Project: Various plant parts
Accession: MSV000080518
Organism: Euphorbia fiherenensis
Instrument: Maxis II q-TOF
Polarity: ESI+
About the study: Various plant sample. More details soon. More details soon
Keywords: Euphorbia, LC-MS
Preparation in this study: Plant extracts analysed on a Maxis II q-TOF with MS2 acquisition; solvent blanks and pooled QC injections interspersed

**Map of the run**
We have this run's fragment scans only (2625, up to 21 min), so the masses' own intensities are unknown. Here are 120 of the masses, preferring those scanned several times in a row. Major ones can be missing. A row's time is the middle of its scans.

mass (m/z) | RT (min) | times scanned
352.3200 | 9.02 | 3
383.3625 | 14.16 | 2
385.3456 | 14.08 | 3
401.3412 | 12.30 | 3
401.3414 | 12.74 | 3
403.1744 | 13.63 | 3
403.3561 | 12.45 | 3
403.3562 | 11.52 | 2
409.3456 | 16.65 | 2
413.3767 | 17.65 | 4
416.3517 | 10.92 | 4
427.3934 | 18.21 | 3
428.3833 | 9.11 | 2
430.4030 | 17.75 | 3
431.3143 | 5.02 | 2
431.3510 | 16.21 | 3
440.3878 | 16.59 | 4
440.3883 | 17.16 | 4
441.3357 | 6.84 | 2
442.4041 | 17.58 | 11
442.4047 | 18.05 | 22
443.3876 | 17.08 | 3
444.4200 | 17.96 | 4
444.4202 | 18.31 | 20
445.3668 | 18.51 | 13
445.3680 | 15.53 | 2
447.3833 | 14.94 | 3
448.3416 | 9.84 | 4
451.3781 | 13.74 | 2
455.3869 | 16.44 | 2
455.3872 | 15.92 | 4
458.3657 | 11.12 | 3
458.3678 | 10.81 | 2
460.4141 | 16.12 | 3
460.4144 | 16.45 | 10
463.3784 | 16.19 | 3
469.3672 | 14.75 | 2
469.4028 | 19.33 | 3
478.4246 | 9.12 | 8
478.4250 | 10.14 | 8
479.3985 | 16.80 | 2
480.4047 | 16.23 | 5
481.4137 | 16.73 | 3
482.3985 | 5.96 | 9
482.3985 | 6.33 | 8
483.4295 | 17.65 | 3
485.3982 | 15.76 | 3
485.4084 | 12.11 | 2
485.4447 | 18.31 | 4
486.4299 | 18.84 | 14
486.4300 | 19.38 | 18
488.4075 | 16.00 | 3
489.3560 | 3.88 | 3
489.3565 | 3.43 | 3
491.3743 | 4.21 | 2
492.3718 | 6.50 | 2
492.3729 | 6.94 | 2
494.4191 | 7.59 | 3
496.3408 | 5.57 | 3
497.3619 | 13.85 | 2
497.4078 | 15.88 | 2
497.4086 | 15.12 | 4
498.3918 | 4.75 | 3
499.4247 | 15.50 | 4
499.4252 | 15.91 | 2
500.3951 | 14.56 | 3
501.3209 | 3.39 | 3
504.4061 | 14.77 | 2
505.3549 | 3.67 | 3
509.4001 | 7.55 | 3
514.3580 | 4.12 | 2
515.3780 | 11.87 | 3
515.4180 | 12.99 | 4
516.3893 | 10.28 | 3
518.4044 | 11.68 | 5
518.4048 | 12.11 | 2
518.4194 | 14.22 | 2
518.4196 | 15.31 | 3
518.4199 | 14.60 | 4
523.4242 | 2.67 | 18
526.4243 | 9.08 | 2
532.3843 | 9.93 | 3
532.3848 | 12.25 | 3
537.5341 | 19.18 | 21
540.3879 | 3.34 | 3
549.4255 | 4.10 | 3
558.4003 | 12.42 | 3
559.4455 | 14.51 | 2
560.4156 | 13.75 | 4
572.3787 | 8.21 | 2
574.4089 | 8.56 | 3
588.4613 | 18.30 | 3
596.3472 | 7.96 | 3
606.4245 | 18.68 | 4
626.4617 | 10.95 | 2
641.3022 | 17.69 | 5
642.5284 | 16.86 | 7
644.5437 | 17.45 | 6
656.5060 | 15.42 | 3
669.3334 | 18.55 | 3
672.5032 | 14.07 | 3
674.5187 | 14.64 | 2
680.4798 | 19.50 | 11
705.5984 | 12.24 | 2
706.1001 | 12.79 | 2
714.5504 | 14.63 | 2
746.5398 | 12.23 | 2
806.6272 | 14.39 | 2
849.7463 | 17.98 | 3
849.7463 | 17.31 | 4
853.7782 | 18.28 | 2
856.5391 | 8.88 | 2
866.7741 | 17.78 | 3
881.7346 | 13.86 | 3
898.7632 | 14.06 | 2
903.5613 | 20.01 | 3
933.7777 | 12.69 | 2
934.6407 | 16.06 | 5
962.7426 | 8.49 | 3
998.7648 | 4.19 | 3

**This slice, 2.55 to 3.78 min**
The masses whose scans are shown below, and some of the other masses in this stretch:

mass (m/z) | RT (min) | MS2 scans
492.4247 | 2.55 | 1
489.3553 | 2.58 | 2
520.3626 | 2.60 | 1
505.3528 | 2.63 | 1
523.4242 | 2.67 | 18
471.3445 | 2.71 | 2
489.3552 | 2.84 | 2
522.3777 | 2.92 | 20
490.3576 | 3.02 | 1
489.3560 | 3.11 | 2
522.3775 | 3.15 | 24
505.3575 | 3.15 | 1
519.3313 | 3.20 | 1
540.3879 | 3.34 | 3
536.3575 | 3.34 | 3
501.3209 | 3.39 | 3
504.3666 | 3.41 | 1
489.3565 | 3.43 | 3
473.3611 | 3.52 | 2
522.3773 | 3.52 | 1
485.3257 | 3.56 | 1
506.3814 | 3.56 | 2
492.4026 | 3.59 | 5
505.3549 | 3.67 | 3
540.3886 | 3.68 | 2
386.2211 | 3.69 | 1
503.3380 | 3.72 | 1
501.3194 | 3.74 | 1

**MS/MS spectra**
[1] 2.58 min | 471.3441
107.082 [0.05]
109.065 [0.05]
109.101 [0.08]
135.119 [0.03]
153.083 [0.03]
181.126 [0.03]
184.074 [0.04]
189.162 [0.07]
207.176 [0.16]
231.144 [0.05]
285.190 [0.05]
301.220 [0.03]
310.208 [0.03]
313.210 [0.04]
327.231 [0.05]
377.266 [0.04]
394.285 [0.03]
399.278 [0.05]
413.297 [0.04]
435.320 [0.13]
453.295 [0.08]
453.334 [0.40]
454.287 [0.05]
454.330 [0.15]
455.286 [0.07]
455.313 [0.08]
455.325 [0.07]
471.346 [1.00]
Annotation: Tentative composition C30H47O4+. Possibly formed in the source. Confidence 0.72.
Peaks: 109.065 = C7H9O+; 109.101 = C8H13+; 207.176 = C14H23O+; 327.231 = C22H31O2+; 377.266 = C23H37O4+ (loss of C7H10); 453.334 = C30H45O3+ (loss of H2O); 455.313 = C29H43O4+ (loss of CH4); 471.346 = C30H47O4+ precursor

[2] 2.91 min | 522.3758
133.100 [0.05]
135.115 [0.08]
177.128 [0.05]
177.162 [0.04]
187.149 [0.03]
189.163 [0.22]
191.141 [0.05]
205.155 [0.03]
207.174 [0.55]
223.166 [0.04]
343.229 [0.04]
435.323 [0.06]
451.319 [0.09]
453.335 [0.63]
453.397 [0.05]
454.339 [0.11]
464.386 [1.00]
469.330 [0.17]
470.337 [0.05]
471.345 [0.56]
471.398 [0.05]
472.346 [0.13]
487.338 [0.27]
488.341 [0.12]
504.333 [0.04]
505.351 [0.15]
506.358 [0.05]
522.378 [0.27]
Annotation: Likely formula C30H48O6 ([M+NH4]+, ion C30H52NO6+). Confidence 0.97.
Peaks: 133.100 = C10H13+; 177.128 = C12H17O+; 191.141 = C13H19O+; 207.174 = C14H23O+; 451.319 = C30H43O3+; 469.330 = C30H45O4+ (loss of 2 H2O + NH3); 487.338 = C30H47O5+ (loss of H2O + NH3); 505.351 = C30H49O6+ (loss of NH3); 522.378 = C30H52NO6+ precursor

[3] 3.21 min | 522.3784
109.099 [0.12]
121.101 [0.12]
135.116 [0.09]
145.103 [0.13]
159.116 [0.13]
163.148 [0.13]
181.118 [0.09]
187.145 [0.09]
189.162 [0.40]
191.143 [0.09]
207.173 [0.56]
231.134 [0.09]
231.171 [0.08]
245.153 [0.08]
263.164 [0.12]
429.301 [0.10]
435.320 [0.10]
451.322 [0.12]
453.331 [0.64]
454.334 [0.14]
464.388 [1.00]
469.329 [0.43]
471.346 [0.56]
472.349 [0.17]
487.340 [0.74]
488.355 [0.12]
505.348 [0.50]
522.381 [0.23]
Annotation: Likely formula C30H48O6 ([M+NH4]+, ion C30H52NO6+). Confidence 0.96.
Peaks: 109.099 = C8H13+; 159.116 = C12H15+; 191.143 = C13H19O+; 207.173 = C14H23O+; 245.153 = C16H21O2+; 263.164 = C16H23O3+; 429.301 = C27H41O4+; 451.322 = C30H43O3+; 469.329 = C30H45O4+ (loss of 2 H2O + NH3); 487.340 = C30H47O5+ (loss of H2O + NH3); 505.348 = C30H49O6+ (loss of NH3); 522.381 = C30H52NO6+ precursor

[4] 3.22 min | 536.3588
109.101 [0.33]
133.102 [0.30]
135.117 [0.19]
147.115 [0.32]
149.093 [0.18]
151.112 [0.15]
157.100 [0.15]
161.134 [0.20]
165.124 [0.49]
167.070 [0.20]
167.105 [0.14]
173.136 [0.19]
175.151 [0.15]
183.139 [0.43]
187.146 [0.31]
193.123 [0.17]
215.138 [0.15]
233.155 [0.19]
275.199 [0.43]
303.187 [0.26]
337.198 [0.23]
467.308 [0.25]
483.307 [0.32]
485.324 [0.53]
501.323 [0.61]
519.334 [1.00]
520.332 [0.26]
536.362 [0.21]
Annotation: Ion formula C30H50NO7+; adduct and structure open. Confidence 0.99.
Peaks: 109.101 = C8H13+; 133.102 = C10H13+; 147.115 = C11H15+; 151.112 = C10H15O+; 157.100 = C12H13+; 167.070 = C9H11O3+; 167.105 = C10H15O2+; 183.139 = C11H19O2+; 187.146 = C14H19+; 193.123 = C12H17O2+; 233.155 = C15H21O2+; 275.199 = C18H27O2+; 337.198 = C19H29O5+; 483.307 = C30H43O5+ (loss of 2 H2O + NH3); 501.323 = C30H45O6+ (loss of H2O + NH3); 519.334 = C30H47O7+ (loss of NH3); 520.332 = C29H46NO7+ (loss of CH4); 536.362 = C30H50NO7+ precursor

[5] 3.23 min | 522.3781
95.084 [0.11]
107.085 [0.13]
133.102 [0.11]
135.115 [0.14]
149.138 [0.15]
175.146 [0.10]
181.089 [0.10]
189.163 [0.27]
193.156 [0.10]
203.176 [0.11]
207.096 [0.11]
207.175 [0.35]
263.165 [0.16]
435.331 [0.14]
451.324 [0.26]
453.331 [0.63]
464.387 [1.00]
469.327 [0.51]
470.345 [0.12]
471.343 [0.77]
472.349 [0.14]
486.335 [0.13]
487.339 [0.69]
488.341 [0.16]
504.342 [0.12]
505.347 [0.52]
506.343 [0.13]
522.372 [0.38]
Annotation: Likely formula C30H48O6 ([M+NH4]+, ion C30H52NO6+). Confidence 0.95.
Peaks: 95.084 = C7H11+; 107.085 = C8H11+; 133.102 = C10H13+; 175.146 = C13H19+; 193.156 = C13H21O+; 207.175 = C14H23O+; 263.165 = C16H23O3+; 451.324 = C30H43O3+; 469.327 = C30H45O4+ (loss of 2 H2O + NH3); 470.345 = C26H48NO6+ (loss of C4H4); 487.339 = C30H47O5+ (loss of H2O + NH3); 505.347 = C30H49O6+ (loss of NH3); 506.343 = C29H48NO6+ (loss of CH4); 522.372 = C30H52NO6+ precursor

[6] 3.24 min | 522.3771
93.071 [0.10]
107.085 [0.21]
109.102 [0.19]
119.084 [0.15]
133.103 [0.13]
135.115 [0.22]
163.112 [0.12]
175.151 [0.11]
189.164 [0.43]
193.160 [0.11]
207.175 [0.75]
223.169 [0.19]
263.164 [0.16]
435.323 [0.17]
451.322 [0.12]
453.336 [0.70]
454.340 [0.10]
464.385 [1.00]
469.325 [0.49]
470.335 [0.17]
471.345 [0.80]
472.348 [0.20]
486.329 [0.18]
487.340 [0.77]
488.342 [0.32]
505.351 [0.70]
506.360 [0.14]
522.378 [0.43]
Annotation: Likely formula C30H48O6 ([M+NH4]+, ion C30H52NO6+). Confidence 0.96.
Peaks: 93.071 = C7H9+; 107.085 = C8H11+; 109.102 = C8H13+; 119.084 = C9H11+; 163.112 = C11H15O+; 193.160 = C13H21O+; 207.175 = C14H23O+; 223.169 = C14H23O2+; 263.164 = C16H23O3+; 451.322 = C30H43O3+; 469.325 = C30H45O4+ (loss of 2 H2O + NH3); 487.340 = C30H47O5+ (loss of H2O + NH3); 505.351 = C30H49O6+ (loss of NH3); 522.378 = C30H52NO6+ precursor

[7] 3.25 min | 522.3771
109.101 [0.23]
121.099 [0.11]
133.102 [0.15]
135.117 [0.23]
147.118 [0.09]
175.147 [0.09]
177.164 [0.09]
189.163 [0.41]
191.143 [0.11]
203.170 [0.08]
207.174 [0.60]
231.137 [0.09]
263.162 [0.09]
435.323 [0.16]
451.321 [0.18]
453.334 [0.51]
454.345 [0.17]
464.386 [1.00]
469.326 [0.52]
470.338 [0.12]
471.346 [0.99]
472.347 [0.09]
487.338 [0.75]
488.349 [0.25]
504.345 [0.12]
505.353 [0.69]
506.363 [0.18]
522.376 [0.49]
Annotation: Likely formula C30H48O6 ([M+NH4]+, ion C30H52NO6+). Confidence 0.96.
Peaks: 109.101 = C8H13+; 133.102 = C10H13+; 175.147 = C13H19+; 191.143 = C13H19O+; 207.174 = C14H23O+; 231.137 = C15H19O2+; 263.162 = C16H23O3+; 451.321 = C30H43O3+; 469.326 = C30H45O4+ (loss of 2 H2O + NH3); 487.338 = C30H47O5+ (loss of H2O + NH3); 505.353 = C30H49O6+ (loss of NH3); 522.376 = C30H52NO6+ precursor

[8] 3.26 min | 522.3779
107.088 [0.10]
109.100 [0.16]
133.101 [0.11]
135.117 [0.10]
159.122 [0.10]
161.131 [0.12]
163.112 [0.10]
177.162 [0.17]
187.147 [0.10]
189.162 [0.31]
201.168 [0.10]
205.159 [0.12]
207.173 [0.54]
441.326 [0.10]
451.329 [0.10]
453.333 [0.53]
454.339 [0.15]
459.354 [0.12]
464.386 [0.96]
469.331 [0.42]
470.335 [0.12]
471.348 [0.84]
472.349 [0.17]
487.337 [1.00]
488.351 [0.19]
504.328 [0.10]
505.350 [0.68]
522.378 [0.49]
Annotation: Likely formula C30H48O6 ([M+NH4]+, ion C30H52NO6+). Confidence 0.96.
Peaks: 109.100 = C8H13+; 133.101 = C10H13+; 163.112 = C11H15O+; 187.147 = C14H19+; 205.159 = C14H21O+; 207.173 = C14H23O+; 469.331 = C30H45O4+ (loss of 2 H2O + NH3); 487.337 = C30H47O5+ (loss of H2O + NH3); 505.350 = C30H49O6+ (loss of NH3); 522.378 = C30H52NO6+ precursor

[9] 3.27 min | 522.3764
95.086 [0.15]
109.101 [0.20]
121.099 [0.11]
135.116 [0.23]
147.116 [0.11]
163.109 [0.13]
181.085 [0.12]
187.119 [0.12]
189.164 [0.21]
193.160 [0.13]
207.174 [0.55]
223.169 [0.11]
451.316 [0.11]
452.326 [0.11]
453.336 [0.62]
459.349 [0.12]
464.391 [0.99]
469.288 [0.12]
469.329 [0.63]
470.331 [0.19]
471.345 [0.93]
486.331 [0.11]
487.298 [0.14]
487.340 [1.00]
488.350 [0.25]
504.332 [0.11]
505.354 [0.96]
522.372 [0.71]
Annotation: Likely formula C30H48O6 ([M+NH4]+, ion C30H52NO6+). Confidence 0.91.
Peaks: 95.086 = C7H11+; 109.101 = C8H13+; 147.116 = C11H15+; 163.109 = C11H15O+; 181.085 = C10H13O3+; 193.160 = C13H21O+; 207.174 = C14H23O+; 223.169 = C14H23O2+; 451.316 = C30H43O3+; 459.349 = C29H47O4+ (loss of CH5NO2); 469.329 = C30H45O4+ (loss of 2 H2O + NH3); 487.340 = C30H47O5+ (loss of H2O + NH3); 505.354 = C30H49O6+ (loss of NH3); 522.372 = C30H52NO6+ precursor

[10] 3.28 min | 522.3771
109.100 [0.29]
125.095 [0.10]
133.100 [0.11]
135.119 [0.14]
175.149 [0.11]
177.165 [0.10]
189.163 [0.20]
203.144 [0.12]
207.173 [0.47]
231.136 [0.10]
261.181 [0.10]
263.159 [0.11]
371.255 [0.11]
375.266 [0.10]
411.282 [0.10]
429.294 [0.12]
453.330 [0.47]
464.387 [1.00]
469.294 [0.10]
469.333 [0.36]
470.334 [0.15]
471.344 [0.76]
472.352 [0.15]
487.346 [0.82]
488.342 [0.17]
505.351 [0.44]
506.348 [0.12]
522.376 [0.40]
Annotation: Likely formula C30H48O6 ([M+NH4]+, ion C30H52NO6+). Confidence 0.95.
Peaks: 109.100 = C8H13+; 125.095 = C8H13O+; 133.100 = C10H13+; 175.149 = C13H19+; 203.144 = C14H19O+; 207.173 = C14H23O+; 231.136 = C15H19O2+; 261.181 = C17H25O2+; 375.266 = C27H35O+; 429.294 = C27H41O4+; 469.333 = C30H45O4+ (loss of 2 H2O + NH3); 487.346 = C30H47O5+ (loss of H2O + NH3); 488.342 = C29H46NO5+; 505.351 = C30H49O6+ (loss of NH3); 506.348 = C29H48NO6+ (loss of CH4); 522.376 = C30H52NO6+ precursor

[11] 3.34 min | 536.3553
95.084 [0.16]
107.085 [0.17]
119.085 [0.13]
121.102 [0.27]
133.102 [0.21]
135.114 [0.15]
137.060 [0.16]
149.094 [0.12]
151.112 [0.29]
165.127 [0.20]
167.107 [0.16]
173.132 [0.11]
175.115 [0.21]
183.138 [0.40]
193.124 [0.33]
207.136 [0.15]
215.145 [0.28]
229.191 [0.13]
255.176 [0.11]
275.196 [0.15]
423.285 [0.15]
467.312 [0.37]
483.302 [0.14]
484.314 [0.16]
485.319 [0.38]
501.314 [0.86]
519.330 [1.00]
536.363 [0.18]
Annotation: Likely formula C30H46O7 ([M+NH4]+, ion C30H50NO7+). Confidence 0.93.
Peaks: 95.084 = C7H11+; 107.085 = C8H11+; 119.085 = C9H11+; 133.102 = C10H13+; 137.060 = C8H9O2+; 149.094 = C10H13O+; 151.112 = C10H15O+; 165.127 = C11H17O+; 167.107 = C10H15O2+; 173.132 = C13H17+; 183.138 = C11H19O2+; 193.124 = C12H17O2+; 207.136 = C13H19O2+; 255.176 = C18H23O+; 423.285 = C28H39O3+; 501.314 = C30H45O6+ (loss of H2O + NH3); 519.330 = C30H47O7+ (loss of NH3); 536.363 = C30H50NO7+ precursor

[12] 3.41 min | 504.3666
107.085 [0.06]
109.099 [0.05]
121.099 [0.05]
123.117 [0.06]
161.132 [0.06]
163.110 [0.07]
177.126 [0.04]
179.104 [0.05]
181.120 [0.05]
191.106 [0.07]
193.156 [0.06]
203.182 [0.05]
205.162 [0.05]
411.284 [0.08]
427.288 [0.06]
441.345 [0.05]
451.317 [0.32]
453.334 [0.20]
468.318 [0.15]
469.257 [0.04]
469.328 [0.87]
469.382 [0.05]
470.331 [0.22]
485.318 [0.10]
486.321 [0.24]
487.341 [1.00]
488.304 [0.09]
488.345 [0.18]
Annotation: Tentative composition C30H50NO5+. Another ion of the same compound would help confirm this. Confidence 0.81.
Peaks: 107.085 = C8H11+; 109.099 = C8H13+; 163.110 = C11H15O+; 177.126 = C12H17O+; 181.120 = C11H17O2+; 191.106 = C12H15O2+; 193.156 = C13H21O+; 411.284 = C27H39O3+; 427.288 = C27H39O4+; 451.317 = C30H43O3+ (loss of 2 H2O + NH3); 469.328 = C30H45O4+ (loss of H2O + NH3); 487.341 = C30H47O5+ (loss of NH3)

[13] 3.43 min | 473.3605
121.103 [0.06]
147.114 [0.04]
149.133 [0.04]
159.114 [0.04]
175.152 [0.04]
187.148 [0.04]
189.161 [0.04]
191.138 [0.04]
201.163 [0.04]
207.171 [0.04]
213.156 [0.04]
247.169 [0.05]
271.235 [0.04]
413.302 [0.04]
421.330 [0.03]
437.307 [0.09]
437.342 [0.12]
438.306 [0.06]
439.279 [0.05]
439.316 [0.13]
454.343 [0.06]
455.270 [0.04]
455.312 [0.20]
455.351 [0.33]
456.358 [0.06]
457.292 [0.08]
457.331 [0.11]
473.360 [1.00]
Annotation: Tentative composition C30H49O4+. Confidence 0.85.
Peaks: 187.148 = C14H19+; 201.163 = C15H21+; 247.169 = C16H23O2+; 413.302 = C27H41O3+ (loss of C3H8O); 421.330 = C26H45O4+ (loss of C4H4); 437.342 = C30H45O2+ (loss of 2 H2O); 439.316 = C29H43O3+; 455.351 = C30H47O3+ (loss of H2O); 457.331 = C29H45O4+ (loss of CH4); 473.360 = C30H49O4+ precursor
Structure candidates for C30H48O4 [M+H]+, most likely first: 0.12 Echinocystic acid, CC1(C)CCC2(C(=O)O)C(O)CC3(C)C(=CCC4C5(C)CCC(O)C(C)(C)C5CCC43C)C2C1; 0.04 Pomolic acid, CC1CCC2(C(=O)O)CCC3(C)C(=CCC4C5(C)CCC(O)C(C)(C)C5CCC43C)C2C1(C)O; 0.04 Triptotriterpenic acid A, CC1(C(=O)O)CC(O)C2(C)CCC3(C)C(=CCC4C5(C)CCC(O)C(C)(C)C5CCC43C)C2C1; 0.80 none of these

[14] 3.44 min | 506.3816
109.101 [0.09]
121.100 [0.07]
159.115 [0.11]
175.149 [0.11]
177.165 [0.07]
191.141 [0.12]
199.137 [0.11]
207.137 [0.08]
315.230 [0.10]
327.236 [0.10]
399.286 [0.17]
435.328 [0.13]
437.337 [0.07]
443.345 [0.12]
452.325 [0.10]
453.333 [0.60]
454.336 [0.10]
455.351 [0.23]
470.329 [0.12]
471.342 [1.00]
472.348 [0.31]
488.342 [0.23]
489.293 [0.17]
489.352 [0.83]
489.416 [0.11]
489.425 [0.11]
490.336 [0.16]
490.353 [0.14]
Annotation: Tentative composition C30H52NO5+. Confidence 0.75.
Peaks: 109.101 = C8H13+; 159.115 = C12H15+; 175.149 = C13H19+; 191.141 = C13H19O+; 207.137 = C13H19O2+; 315.230 = C21H31O2+; 435.328 = C30H43O2+; 453.333 = C30H45O3+ (loss of 2 H2O + NH3); 471.342 = C30H47O4+ (loss of H2O + NH3); 489.352 = C30H49O5+ (loss of NH3)

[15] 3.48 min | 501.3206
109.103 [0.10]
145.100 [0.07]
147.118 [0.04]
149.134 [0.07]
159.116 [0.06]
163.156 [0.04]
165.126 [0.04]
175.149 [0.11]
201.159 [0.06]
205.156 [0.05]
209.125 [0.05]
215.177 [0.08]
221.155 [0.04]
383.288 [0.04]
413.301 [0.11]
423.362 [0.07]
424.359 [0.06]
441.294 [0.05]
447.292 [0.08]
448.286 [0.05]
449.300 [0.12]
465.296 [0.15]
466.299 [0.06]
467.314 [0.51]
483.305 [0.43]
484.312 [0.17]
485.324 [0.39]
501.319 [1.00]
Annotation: Tentative composition C30H45O6+. Confidence 0.57.
Peaks: 109.103 = C8H13+; 145.100 = C11H13+; 147.118 = C11H15+; 159.116 = C12H15+; 165.126 = C11H17O+; 175.149 = C13H19+; 205.156 = C14H21O+; 215.177 = C16H23+; 221.155 = C14H21O2+; 413.301 = C27H41O3+ (loss of C3H4O3); 441.294 = C28H41O4+ (loss of C2H4O2); 447.292 = C30H39O3+ (loss of 3 H2O); 465.296 = C30H41O4+ (loss of 2 H2O); 483.305 = C30H43O5+ (loss of H2O); 501.319 = C30H45O6+ precursor

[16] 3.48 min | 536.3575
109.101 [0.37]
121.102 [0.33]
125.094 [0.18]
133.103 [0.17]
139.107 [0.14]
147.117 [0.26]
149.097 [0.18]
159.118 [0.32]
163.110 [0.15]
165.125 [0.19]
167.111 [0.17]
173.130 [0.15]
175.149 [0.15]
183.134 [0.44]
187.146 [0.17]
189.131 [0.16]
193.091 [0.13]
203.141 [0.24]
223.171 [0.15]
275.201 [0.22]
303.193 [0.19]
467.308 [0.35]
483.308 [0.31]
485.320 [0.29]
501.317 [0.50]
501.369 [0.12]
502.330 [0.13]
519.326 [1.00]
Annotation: Likely formula C30H46O7 ([M+NH4]+, ion C30H50NO7+). A better scan would help confirm this. Confidence 0.91.
Peaks: 109.101 = C8H13+; 147.117 = C11H15+; 149.097 = C10H13O+; 163.110 = C11H15O+; 173.130 = C13H17+; 175.149 = C13H19+; 187.146 = C14H19+; 203.141 = C14H19O+; 223.171 = C14H23O2+; 275.201 = C18H27O2+; 303.193 = C19H27O3+; 483.308 = C30H43O5+ (loss of 2 H2O + NH3); 501.317 = C30H45O6+ (loss of H2O + NH3); 519.326 = C30H47O7+ (loss of NH3)

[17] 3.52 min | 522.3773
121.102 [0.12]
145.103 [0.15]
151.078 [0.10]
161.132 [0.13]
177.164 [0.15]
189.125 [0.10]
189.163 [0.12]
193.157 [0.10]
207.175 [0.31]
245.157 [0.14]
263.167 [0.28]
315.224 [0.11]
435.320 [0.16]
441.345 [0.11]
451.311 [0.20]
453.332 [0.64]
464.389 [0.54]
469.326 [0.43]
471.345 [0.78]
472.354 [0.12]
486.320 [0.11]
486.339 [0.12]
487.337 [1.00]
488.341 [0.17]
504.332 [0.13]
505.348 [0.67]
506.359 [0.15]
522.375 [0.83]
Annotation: Ion formula C30H52NO6+; adduct and structure open. Confidence 0.97.
Peaks: 189.125 = C13H17O+; 193.157 = C13H21O+; 207.175 = C14H23O+; 469.326 = C30H45O4+ (loss of 2 H2O + NH3); 487.337 = C30H47O5+ (loss of H2O + NH3); 505.348 = C30H49O6+ (loss of NH3); 522.375 = C30H52NO6+ precursor

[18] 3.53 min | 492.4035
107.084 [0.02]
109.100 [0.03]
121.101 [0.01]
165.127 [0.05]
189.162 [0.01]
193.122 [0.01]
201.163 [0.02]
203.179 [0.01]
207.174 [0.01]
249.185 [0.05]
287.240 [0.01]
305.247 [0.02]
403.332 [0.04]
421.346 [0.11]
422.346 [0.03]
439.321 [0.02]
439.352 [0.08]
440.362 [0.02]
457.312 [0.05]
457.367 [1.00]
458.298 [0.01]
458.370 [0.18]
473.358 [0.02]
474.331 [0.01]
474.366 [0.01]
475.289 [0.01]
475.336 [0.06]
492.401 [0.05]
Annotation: Likely formula C30H50O4 ([M+NH4]+, ion C30H54NO4+). Confidence 0.87.
Peaks: 165.127 = C11H17O+; 249.185 = C16H25O2+; 421.346 = C30H45O+; 439.352 = C30H47O2+ (loss of 2 H2O + NH3); 457.367 = C30H49O3+ (loss of H2O + NH3); 492.401 = C30H54NO4+ precursor
Structure candidates for C30H50O4 [M+NH4]+, most likely first: 0.05 eichlerianic acid, C=C(C)C1CCC2(C)C(CCC3C(C4(C)CCC(C(C)(C)O)O4)CCC32C)C1(C)CCC(=O)O; 0.04 Bryodulcosigenin, CC(CCC(O)C(C)(C)O)C1CCC2(C)C3CC=C4C(CCC(O)C4(C)C)C3(C)C(=O)CC12C; 0.04 Soyasapogenol A, CC1(C)CC2C3=CCC4C5(C)CCC(O)C(C)(CO)C5CCC4(C)C3(C)CCC2(C)C(O)C1O; 0.87 none of these

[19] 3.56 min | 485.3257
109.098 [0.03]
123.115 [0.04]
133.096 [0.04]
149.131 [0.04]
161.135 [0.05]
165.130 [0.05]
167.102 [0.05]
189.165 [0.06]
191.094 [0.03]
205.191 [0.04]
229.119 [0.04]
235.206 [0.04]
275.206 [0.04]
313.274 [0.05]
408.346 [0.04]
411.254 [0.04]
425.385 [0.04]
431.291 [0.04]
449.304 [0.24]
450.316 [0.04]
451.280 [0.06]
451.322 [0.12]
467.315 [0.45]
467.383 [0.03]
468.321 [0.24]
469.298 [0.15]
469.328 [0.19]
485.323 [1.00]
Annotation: Tentative composition C30H45O5+. Confidence 0.88.
Peaks: 229.119 = C15H17O2+; 235.206 = C16H27O+; 313.274 = C19H37O3+; 411.254 = C26H35O4+ (loss of C4H10O); 431.291 = C30H39O2+ (loss of 3 H2O); 449.304 = C30H41O3+ (loss of 2 H2O); 451.280 = C29H39O4+; 467.315 = C30H43O4+ (loss of H2O); 469.298 = C29H41O5+ (loss of CH4); 485.323 = C30H45O5+ precursor

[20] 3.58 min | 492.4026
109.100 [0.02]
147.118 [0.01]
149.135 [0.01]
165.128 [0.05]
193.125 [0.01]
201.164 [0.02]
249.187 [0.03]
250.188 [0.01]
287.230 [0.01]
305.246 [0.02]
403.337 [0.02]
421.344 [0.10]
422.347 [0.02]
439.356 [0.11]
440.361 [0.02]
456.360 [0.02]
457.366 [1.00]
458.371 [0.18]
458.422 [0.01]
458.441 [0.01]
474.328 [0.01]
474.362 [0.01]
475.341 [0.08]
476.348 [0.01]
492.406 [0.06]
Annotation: Likely formula C30H50O4 ([M+NH4]+, ion C30H54NO4+). Confidence 0.88.
Peaks: 165.128 = C11H17O+; 421.344 = C30H45O+; 439.356 = C30H47O2+ (loss of 2 H2O + NH3); 457.366 = C30H49O3+ (loss of H2O + NH3); 492.406 = C30H54NO4+ precursor
Structure candidates for C30H50O4 [M+NH4]+, most likely first: 0.05 eichlerianic acid, C=C(C)C1CCC2(C)C(CCC3C(C4(C)CCC(C(C)(C)O)O4)CCC32C)C1(C)CCC(=O)O; 0.04 Bryodulcosigenin, CC(CCC(O)C(C)(C)O)C1CCC2(C)C3CC=C4C(CCC(O)C4(C)C)C3(C)C(=O)CC12C; 0.04 Soyasapogenol A, CC1(C)CC2C3=CCC4C5(C)CCC(O)C(C)(CO)C5CCC4(C)C3(C)CCC2(C)C(O)C1O; 0.87 none of these

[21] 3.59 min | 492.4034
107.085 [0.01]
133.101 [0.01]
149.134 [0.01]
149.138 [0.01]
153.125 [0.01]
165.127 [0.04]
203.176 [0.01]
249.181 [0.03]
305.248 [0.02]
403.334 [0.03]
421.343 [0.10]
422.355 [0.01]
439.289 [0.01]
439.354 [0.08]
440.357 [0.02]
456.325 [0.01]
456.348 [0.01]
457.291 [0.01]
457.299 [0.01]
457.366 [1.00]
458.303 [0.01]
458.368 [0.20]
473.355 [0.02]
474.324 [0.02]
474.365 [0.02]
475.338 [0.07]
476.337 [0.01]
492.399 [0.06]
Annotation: Likely formula C30H50O4 ([M+NH4]+, ion C30H54NO4+). Confidence 0.87.
Peaks: 165.127 = C11H17O+; 421.343 = C30H45O+; 439.354 = C30H47O2+ (loss of 2 H2O + NH3); 457.366 = C30H49O3+ (loss of H2O + NH3); 492.399 = C30H54NO4+ precursor
Structure candidates for C30H50O4 [M+NH4]+, most likely first: 0.05 eichlerianic acid, C=C(C)C1CCC2(C)C(CCC3C(C4(C)CCC(C(C)(C)O)O4)CCC32C)C1(C)CCC(=O)O; 0.04 Bryodulcosigenin, CC(CCC(O)C(C)(C)O)C1CCC2(C)C3CC=C4C(CCC(O)C4(C)C)C3(C)C(=O)CC12C; 0.04 Soyasapogenol A, CC1(C)CC2C3=CCC4C5(C)CCC(O)C(C)(CO)C5CCC4(C)C3(C)CCC2(C)C(O)C1O; 0.87 none of these

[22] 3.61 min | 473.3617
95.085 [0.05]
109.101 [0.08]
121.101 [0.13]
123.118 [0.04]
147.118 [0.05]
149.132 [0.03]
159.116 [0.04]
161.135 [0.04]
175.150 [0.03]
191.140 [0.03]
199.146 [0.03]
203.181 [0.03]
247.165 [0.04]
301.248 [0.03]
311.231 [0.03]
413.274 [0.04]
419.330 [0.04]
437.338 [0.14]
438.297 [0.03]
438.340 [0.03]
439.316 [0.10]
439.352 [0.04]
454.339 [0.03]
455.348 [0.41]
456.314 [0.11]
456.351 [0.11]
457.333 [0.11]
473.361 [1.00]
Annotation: Likely formula C30H48O4 ([M+H]+, ion C30H49O4+). Confidence 0.80.
Peaks: 95.085 = C7H11+; 109.101 = C8H13+; 147.118 = C11H15+; 159.116 = C12H15+; 199.146 = C15H19+; 419.330 = C30H43O+ (loss of 3 H2O); 437.338 = C30H45O2+ (loss of 2 H2O); 439.316 = C29H43O3+; 455.348 = C30H47O3+ (loss of H2O); 457.333 = C29H45O4+ (loss of CH4); 473.361 = C30H49O4+ precursor

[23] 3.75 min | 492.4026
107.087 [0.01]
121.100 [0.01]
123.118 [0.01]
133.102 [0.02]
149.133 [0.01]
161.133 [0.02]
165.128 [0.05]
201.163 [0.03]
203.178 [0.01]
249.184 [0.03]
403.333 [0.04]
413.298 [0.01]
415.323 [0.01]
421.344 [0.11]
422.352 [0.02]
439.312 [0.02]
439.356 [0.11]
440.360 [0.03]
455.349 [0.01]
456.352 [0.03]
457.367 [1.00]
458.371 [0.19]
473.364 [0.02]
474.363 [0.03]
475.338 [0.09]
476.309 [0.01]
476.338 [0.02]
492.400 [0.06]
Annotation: Likely formula C30H50O4 ([M+NH4]+, ion C30H54NO4+). Confidence 0.87.
Peaks: 165.128 = C11H17O+; 421.344 = C30H45O+; 439.356 = C30H47O2+ (loss of 2 H2O + NH3); 457.367 = C30H49O3+ (loss of H2O + NH3); 492.400 = C30H54NO4+ precursor
Structure candidates for C30H50O4 [M+NH4]+, most likely first: 0.05 eichlerianic acid, C=C(C)C1CCC2(C)C(CCC3C(C4(C)CCC(C(C)(C)O)O4)CCC32C)C1(C)CCC(=O)O; 0.04 Bryodulcosigenin, CC(CCC(O)C(C)(C)O)C1CCC2(C)C3CC=C4C(CCC(O)C4(C)C)C3(C)C(=O)CC12C; 0.04 Soyasapogenol A, CC1(C)CC2C3=CCC4C5(C)CCC(O)C(C)(CO)C5CCC4(C)C3(C)CCC2(C)C(O)C1O; 0.87 none of these

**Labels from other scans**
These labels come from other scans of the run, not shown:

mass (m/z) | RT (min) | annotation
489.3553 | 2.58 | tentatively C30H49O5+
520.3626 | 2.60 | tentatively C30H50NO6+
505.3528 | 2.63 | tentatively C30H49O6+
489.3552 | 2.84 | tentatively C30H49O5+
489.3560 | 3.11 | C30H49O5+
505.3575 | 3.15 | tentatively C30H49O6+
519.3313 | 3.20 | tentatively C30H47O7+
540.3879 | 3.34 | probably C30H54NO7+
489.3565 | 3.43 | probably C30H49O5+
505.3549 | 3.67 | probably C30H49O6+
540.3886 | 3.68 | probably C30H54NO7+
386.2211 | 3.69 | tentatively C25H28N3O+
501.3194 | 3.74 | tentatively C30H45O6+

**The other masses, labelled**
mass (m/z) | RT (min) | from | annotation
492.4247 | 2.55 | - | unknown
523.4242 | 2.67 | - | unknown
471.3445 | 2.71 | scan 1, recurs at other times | tentatively C30H47O4+ (perhaps background, or a peak's tail)
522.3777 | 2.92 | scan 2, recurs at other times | probably C30H48O6 [M+NH4]+ (perhaps background, or a peak's tail)
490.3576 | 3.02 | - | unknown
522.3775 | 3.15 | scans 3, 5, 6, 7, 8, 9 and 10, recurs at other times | probably C30H48O6 [M+NH4]+ (perhaps background, or a peak's tail)
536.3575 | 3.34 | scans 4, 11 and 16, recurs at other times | probably C30H46O7 [M+NH4]+ (perhaps background, or a peak's tail)
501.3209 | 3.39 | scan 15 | tentatively C30H45O6+
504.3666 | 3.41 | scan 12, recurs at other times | tentatively C30H50NO5+ (perhaps background, or a peak's tail)
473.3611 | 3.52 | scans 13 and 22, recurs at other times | probably C30H48O4 [M+H]+ (perhaps background, or a peak's tail)
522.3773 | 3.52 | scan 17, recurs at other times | C30H52NO6+ (perhaps background, or a peak's tail)
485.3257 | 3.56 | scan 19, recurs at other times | tentatively C30H45O5+ (perhaps background, or a peak's tail)
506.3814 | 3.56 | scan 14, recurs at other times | tentatively C30H52NO5+ (perhaps background, or a peak's tail)
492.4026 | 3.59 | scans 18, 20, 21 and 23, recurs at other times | probably C30H50O4 [M+NH4]+ (perhaps background, or a peak's tail)
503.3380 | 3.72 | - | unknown